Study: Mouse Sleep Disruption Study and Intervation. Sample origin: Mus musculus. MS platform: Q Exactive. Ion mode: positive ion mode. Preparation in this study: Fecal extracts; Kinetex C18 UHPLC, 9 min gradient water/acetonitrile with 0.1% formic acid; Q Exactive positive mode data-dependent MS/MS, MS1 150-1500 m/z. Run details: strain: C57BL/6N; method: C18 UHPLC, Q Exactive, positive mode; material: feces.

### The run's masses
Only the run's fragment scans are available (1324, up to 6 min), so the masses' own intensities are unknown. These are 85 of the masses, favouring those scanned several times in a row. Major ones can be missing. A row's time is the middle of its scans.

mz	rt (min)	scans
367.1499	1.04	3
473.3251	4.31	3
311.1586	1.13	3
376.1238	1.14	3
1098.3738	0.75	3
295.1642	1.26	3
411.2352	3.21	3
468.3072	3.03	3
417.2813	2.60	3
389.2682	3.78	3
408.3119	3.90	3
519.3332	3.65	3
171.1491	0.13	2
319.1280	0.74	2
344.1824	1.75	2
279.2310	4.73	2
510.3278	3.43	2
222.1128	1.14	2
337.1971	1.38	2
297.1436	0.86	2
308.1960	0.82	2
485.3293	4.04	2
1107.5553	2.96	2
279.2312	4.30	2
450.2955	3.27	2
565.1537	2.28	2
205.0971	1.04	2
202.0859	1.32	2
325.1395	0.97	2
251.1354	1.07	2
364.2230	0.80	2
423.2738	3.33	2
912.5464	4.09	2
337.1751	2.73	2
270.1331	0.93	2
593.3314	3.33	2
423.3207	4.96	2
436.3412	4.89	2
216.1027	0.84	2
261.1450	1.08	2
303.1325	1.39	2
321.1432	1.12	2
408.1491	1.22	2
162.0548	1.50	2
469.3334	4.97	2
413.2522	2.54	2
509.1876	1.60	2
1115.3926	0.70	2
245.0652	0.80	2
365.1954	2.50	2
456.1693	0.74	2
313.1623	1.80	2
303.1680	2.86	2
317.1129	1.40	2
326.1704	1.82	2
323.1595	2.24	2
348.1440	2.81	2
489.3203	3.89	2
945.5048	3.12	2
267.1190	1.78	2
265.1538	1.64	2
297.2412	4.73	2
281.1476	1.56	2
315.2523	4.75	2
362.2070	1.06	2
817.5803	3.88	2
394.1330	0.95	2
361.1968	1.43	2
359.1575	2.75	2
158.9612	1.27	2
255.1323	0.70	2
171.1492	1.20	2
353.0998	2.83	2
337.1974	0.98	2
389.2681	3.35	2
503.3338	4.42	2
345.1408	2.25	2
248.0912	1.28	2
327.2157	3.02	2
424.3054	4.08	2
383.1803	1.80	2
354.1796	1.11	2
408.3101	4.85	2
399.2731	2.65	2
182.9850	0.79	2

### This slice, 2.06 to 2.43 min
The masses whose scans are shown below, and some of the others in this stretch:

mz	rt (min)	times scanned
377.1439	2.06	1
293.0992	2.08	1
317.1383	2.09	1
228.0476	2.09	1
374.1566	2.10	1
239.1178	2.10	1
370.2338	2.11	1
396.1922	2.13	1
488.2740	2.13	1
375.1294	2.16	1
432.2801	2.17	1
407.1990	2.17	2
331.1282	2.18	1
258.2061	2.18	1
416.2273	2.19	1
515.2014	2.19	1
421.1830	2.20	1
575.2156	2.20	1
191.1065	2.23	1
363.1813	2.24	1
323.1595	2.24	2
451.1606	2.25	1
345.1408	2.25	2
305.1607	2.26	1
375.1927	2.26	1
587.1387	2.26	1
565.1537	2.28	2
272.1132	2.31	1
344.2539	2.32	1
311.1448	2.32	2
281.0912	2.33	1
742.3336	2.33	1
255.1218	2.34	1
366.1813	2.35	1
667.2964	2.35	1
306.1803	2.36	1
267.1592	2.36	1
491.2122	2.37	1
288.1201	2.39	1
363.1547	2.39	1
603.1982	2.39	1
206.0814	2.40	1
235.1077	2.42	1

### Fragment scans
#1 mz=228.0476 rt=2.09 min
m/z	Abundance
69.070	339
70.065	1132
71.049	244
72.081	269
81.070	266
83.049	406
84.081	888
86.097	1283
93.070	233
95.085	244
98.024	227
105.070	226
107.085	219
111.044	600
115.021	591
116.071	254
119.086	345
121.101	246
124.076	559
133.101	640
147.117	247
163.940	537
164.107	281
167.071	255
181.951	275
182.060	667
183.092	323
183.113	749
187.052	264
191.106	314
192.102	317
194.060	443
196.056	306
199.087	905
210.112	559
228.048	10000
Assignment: Precursor loses H2S to 194.060. Fragments with one fitting formula: 116.071 C5H10NO2+, 98.024 C4H4NO2+, 72.081 C4H10N+, 70.065 C4H8N+.

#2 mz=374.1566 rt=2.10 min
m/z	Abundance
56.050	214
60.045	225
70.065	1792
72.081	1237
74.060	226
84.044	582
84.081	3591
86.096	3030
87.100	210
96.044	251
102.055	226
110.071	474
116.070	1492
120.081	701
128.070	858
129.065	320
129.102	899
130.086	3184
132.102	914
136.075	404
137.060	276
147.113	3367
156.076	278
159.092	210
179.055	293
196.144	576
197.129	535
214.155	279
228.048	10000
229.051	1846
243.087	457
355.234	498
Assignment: Fragments with one fitting formula: 120.081 C8H10N+, 116.070 C5H10NO2+, 86.096 C5H12N+, 84.081 C5H10N+, 84.044 C4H6NO+, 72.081 C4H10N+, 70.065 C4H8N+.

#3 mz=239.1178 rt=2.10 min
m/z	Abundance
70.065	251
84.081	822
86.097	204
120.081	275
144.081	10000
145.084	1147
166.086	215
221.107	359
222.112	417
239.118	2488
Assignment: Tentative composition C15H15N2O+.
Fragment ions: 84.081 = C5H10N+; 144.081 = C10H10N+; 239.118 = C15H15N2O+ precursor
Candidates for C15H14N2O [M+H]+, with the chance of each: O=c1ccccn1CCc1c[nH]c2ccccc12 (in silico) 11%; 1-[2-(1H-indol-3-yl)ethyl]pyrrole-2-carbaldehyde, O=Cc1cccn1CCc1c[nH]c2ccccc12 5%; none of these 84%

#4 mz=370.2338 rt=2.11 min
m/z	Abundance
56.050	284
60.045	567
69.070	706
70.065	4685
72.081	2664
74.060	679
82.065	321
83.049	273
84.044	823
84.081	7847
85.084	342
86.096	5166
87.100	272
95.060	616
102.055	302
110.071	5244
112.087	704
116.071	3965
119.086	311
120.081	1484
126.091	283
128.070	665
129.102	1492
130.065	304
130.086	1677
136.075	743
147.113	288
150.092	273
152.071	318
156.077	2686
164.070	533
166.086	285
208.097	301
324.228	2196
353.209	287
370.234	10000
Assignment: Best formula C18H31N3O5 as [M+H]+; not identified further.
Fragment ions: 60.045 = C2H6NO+; 69.070 = C5H9+; 70.065 = C4H8N+; 72.081 = C4H10N+; 74.060 = C3H8NO+; 82.065 = C5H8N+; 84.044 = C4H6NO+; 84.081 = C5H10N+; 86.096 = C5H12N+; 95.060 = C5H7N2+; 110.071 = C5H8N3+; 112.087 = C5H10N3+; 116.071 = C5H10NO2+; 120.081 = C8H10N+; 128.070 = C6H10NO2+; 129.102 = C6H13N2O+; 130.086 = C6H12NO2+; 136.075 = C8H10NO+; 152.071 = C8H10NO2+; 156.077 = C6H10N3O2+; 164.070 = C9H10NO2+; 324.228 = C17H30N3O3+; 370.234 = C18H32N3O5+ precursor

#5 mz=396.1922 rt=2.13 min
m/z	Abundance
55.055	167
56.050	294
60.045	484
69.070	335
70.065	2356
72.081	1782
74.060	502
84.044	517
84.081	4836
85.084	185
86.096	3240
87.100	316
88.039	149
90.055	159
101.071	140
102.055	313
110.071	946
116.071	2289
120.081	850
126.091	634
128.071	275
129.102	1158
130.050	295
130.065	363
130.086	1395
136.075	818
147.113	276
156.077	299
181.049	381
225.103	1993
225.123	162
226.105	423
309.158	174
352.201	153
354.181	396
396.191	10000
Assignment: Fragments with one fitting formula: 130.065 C9H8N+, 130.050 C5H8NO3+, 128.071 C6H10NO2+, 120.081 C8H10N+, 116.071 C5H10NO2+, 102.055 C4H8NO2+, 86.096 C5H12N+, 84.081 C5H10N+, 84.044 C4H6NO+, 74.060 C3H8NO+, 72.081 C4H10N+, 70.065 C4H8N+, 69.070 C5H9+, 60.045 C2H6NO+, 56.050 C3H6N+. Ranked ion formulas (unconfirmed): C22H26N3O4+ 0.20.

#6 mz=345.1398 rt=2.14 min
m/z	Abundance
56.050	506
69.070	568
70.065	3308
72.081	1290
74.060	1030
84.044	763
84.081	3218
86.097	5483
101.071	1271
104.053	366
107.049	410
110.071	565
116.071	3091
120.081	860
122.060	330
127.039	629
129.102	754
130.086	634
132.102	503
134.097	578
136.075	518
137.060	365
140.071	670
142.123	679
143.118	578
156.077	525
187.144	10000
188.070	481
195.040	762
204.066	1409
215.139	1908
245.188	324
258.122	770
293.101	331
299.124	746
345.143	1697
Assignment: Tentative composition C16H22N2NaO5+. This ion alone may not settle the call.
Fragment ions: 56.050 = C3H6N+; 69.070 = C5H9+; 70.065 = C4H8N+; 72.081 = C4H10N+; 74.060 = C3H8NO+; 84.044 = C4H6NO+; 84.081 = C5H10N+; 86.097 = C5H12N+; 101.071 = C4H9N2O+; 107.049 = C7H7O+; 116.071 = C5H10NO2+; 120.081 = C8H10N+; 127.039 = C6H7O3+; 129.102 = C6H13N2O+; 130.086 = C6H12NO2+; 132.102 = C6H14NO2+; 134.097 = C9H12N+; 136.075 = C8H10NO+; 140.071 = C7H10NO2+; 142.123 = C8H16NO+; 143.118 = C7H15N2O+; 187.144 = C9H19N2O2+; 188.070 = C11H10NO2+; 195.040 = C8H7N2O4+; 204.066 = C11H10NO3+; 345.143 = C16H22N2NaO5+ precursor

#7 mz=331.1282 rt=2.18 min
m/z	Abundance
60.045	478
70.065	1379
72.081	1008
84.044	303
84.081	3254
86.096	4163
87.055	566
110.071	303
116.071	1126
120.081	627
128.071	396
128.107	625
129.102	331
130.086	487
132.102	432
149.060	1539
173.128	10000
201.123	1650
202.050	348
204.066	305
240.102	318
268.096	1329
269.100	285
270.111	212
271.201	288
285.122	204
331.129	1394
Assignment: Formula only (level 4): C17H18N2O5, [M+H]+.
Fragment ions: 60.045 = C2H6NO+; 70.065 = C4H8N+; 72.081 = C4H10N+; 84.081 = C5H10N+; 86.096 = C5H12N+; 87.055 = C3H7N2O+; 116.071 = C5H10NO2+; 120.081 = C8H10N+; 128.107 = C7H14NO+; 130.086 = C6H12NO2+; 149.060 = C9H9O2+; 268.096 = C16H14NO3+; 331.129 = C17H19N2O5+ precursor

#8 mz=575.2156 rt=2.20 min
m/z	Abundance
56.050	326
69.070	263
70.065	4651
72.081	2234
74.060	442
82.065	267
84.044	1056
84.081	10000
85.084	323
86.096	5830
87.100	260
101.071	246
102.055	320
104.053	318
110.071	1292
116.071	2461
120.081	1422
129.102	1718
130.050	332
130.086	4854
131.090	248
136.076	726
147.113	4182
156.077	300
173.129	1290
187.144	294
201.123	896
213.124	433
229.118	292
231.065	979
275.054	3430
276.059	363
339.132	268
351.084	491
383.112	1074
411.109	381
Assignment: Fragments with one fitting formula: 120.081 C8H10N+, 116.071 C5H10NO2+, 86.096 C5H12N+, 84.081 C5H10N+, 84.044 C4H6NO+, 72.081 C4H10N+, 70.065 C4H8N+.

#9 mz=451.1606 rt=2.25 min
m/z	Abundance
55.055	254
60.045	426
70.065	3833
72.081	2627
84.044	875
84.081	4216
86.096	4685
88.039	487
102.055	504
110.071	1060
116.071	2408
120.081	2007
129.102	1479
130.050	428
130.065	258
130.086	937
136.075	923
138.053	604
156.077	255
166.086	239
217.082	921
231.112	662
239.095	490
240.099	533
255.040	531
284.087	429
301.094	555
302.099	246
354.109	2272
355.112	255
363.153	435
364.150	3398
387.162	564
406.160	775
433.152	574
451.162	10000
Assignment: Precursor loses H2O to 433.152. Ranked ion formulas (unconfirmed): C23H23N4O6+ 0.65. The first would be C23H22N4O6 as [M+H]+. Assuming C23H23N4O6+: fragment formulas: 433.152 C23H21N4O5+, 354.109 C18H16N3O5+, 301.094 C14H13N4O4+, 284.087 C11H14N3O6+, 255.040 C13H7N2O4+, 231.112 C13H15N2O2+, 217.082 C8H13N2O5+, 166.086 C9H12NO2+, 156.077 C6H10N3O2+, 136.075 C8H10NO+, 130.086 C6H12NO2+, 130.065 C9H8N+, 130.050 C5H8NO3+, 129.102 C6H13N2O+, 120.081 C8H10N+, 116.071 C5H10NO2+, 110.071 C5H8N3+, 102.055 C4H8NO2+, 88.039 C3H6NO2+, 86.096 C5H12N+, 84.081 C5H10N+, 84.044 C4H6NO+, 72.081 C4H10N+, 70.065 C4H8N+, 60.045 C2H6NO+, 55.055 C4H7+.

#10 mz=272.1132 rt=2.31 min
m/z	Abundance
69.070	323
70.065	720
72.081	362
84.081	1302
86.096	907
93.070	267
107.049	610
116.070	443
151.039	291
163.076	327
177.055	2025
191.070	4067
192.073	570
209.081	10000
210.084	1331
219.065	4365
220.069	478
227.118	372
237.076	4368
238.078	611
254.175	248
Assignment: Likely formula C12H14O6 ([M+NH4]+, ion C12H18NO6+).
Fragment ions: 107.049 = C7H7O+; 177.055 = C10H9O3+; 191.070 = C11H11O3+; 209.081 = C11H13O4+; 219.065 = C12H11O4+; 237.076 = C12H13O5+

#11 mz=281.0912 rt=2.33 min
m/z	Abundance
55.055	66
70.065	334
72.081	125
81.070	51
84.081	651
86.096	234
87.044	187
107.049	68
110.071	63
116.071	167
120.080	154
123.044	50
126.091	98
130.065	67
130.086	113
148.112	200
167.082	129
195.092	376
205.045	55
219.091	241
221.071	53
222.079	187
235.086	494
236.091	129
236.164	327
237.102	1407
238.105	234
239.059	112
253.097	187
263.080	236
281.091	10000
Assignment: Tentative composition C16H13N2O3+.
Fragment ions: 55.055 = C4H7+; 87.044 = C4H7O2+; 107.049 = C7H7O+; 130.065 = C9H8N+; 195.092 = C13H11N2+; 219.091 = C15H11N2+; 222.079 = C14H10N2O+•; 235.086 = C15H11N2O+; 237.102 = C15H13N2O+; 253.097 = C15H13N2O2+; 263.080 = C16H11N2O2+; 281.091 = C16H13N2O3+ precursor

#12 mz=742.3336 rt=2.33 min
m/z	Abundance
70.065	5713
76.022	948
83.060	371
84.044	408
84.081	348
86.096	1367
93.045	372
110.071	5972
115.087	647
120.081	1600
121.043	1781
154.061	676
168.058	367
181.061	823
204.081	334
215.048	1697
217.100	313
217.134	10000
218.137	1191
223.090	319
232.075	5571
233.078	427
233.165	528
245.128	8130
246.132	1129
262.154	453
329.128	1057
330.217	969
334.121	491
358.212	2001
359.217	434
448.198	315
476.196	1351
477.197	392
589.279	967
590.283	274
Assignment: Fragments with one fitting formula: 120.081 C8H10N+, 115.087 C5H11N2O+, 86.096 C5H12N+, 70.065 C4H8N+.

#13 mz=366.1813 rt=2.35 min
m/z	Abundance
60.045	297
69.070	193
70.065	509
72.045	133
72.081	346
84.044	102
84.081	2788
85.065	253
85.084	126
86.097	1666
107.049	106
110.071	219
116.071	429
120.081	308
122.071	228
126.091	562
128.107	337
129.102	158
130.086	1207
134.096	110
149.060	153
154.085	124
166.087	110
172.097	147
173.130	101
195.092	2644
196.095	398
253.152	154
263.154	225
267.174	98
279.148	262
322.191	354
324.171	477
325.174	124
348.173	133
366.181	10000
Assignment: Likely formula C21H23N3O3 ([M+H]+, ion C21H24N3O3+).
Fragment ions: 60.045 = C2H6NO+; 69.070 = C5H9+; 70.065 = C4H8N+; 72.045 = C3H6NO+; 72.081 = C4H10N+; 84.081 = C5H10N+; 85.065 = C5H9O+; 86.097 = C5H12N+; 110.071 = C5H8N3+; 116.071 = C5H10NO2+; 120.081 = C8H10N+; 122.071 = C6H8N3+; 126.091 = C7H12NO+; 128.107 = C7H14NO+; 129.102 = C6H13N2O+; 130.086 = C6H12NO2+; 149.060 = C9H9O2+; 172.097 = C8H14NO3+; 195.092 = C13H11N2+; 263.154 = C18H19N2+; 279.148 = C18H19N2O+; 322.191 = C20H24N3O+; 324.171 = C19H22N3O2+; 366.181 = C21H24N3O3+ precursor

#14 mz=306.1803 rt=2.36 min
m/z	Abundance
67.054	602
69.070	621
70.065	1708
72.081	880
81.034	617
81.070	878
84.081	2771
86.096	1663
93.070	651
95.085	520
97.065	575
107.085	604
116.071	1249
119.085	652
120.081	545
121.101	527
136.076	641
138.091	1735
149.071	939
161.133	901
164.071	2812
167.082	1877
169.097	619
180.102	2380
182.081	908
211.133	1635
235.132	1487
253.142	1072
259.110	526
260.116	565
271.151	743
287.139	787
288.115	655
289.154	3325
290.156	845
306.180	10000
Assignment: Tentative composition C16H24N3O3+.
Fragment ions: 67.054 = C5H7+; 69.070 = C5H9+; 70.065 = C4H8N+; 72.081 = C4H10N+; 81.034 = C5H5O+; 81.070 = C6H9+; 84.081 = C5H10N+; 86.096 = C5H12N+; 93.070 = C7H9+; 95.085 = C7H11+; 97.065 = C6H9O+; 107.085 = C8H11+; 116.071 = C5H10NO2+; 119.085 = C9H11+; 120.081 = C8H10N+; 121.101 = C9H13+; 136.076 = C8H10NO+; 138.091 = C8H12NO+; 149.071 = C8H9N2O+; 161.133 = C12H17+; 164.071 = C9H10NO2+; 167.082 = C8H11N2O2+; 169.097 = C8H13N2O2+; 180.102 = C10H14NO2+; 182.081 = C9H12NO3+; 211.133 = C12H19O3+; 235.132 = C14H19O3+; 253.142 = C12H19N3O3+•; 260.116 = C14H16N2O3+•; 289.154 = C16H21N2O3+; 306.180 = C16H24N3O3+ precursor

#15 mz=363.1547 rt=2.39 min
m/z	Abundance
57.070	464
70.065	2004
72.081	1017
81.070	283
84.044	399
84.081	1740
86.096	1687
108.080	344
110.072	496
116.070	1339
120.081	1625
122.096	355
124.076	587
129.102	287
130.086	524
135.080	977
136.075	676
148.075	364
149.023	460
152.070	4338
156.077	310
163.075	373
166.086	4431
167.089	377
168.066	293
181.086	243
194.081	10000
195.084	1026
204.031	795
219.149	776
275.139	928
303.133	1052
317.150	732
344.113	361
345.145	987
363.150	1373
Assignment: Likely formula C18H22N2O6 ([M+H]+, ion C18H23N2O6+).
Fragment ions: 57.070 = C4H9+; 70.065 = C4H8N+; 72.081 = C4H10N+; 84.081 = C5H10N+; 86.096 = C5H12N+; 116.070 = C5H10NO2+; 120.081 = C8H10N+; 124.076 = C7H10NO+; 130.086 = C6H12NO2+; 135.080 = C9H11O+; 136.075 = C8H10NO+; 149.023 = C8H5O3+; 152.070 = C8H10NO2+; 166.086 = C9H12NO2+; 194.081 = C10H12NO3+; 219.149 = C13H19N2O+; 275.139 = C15H19N2O3+; 303.133 = C16H19N2O4+; 317.150 = C17H21N2O4+; 345.145 = C18H21N2O5+; 363.150 = C18H23N2O6+ precursor

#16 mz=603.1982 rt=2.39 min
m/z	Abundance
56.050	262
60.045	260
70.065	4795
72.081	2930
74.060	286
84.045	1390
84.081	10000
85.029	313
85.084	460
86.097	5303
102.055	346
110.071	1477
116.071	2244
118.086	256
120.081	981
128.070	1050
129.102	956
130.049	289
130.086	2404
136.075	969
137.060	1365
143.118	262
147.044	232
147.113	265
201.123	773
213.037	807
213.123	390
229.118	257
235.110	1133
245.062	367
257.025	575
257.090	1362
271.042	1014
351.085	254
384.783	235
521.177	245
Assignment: Fragments with one fitting formula: 120.081 C8H10N+, 116.071 C5H10NO2+, 86.097 C5H12N+, 84.081 C5H10N+, 84.045 C4H6NO+, 72.081 C4H10N+, 70.065 C4H8N+. Ranked ion formulas (unconfirmed): C32H31N2O10+ 0.10.

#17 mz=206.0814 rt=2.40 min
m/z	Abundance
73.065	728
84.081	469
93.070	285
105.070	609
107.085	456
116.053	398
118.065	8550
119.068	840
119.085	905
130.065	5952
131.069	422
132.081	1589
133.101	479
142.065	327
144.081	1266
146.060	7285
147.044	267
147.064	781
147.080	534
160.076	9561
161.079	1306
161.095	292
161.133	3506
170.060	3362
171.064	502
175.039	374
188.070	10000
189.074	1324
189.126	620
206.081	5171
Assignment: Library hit: Indolelactic acid; C11H11NO3; [M+H]+; c1(CC(O)C(=O)O)c[nH]c2ccccc12.
Fragment ions: 118.065 = C8H8N+ (*c1c[nH]c2ccccc12); 130.065 = C9H8N+ indolylmethyl (quinolinium); 132.081 = C9H10N+ (*Cc1c[nH]c2ccccc12); 142.065 = C10H8N+; 144.081 = C10H10N+; 146.060 = C9H8NO+; 160.076 = C10H10NO+; 170.060 = C11H8NO+; 188.070 = C11H10NO2+; 206.081 = C11H12NO3+ precursor

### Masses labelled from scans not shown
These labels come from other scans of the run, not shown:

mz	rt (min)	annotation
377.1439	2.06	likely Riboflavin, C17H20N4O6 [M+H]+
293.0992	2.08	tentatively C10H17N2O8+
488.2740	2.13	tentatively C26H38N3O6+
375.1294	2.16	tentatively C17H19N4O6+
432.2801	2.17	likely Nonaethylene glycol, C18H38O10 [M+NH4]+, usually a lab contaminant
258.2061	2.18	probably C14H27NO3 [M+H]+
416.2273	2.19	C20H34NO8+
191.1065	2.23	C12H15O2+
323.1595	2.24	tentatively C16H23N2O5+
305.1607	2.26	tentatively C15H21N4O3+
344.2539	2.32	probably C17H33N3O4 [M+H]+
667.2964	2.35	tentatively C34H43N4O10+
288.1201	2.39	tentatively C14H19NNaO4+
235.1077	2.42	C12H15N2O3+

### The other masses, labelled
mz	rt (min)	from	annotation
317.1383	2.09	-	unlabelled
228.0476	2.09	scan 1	unlabelled
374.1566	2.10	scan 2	unlabelled
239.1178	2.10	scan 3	tentatively C15H15N2O+
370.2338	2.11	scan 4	probably C18H31N3O5 [M+H]+
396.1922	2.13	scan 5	unlabelled
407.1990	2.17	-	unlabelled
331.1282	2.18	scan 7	probably C17H18N2O5 [M+H]+
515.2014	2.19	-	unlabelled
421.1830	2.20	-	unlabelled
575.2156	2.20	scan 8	unlabelled
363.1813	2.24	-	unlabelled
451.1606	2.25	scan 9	unlabelled
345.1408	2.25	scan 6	tentatively C16H22N2NaO5+
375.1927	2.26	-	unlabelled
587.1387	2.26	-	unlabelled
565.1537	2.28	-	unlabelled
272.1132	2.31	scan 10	probably C12H14O6 [M+NH4]+
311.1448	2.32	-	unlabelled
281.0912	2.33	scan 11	tentatively C16H13N2O3+
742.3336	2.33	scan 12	unlabelled
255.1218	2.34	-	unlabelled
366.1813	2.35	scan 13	probably C21H23N3O3 [M+H]+
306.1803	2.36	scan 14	tentatively C16H24N3O3+
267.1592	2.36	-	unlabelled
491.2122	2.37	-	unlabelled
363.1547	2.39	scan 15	probably C18H22N2O6 [M+H]+
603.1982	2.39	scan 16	unlabelled
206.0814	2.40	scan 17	putatively Indolelactic acid, C11H11NO3 [M+H]+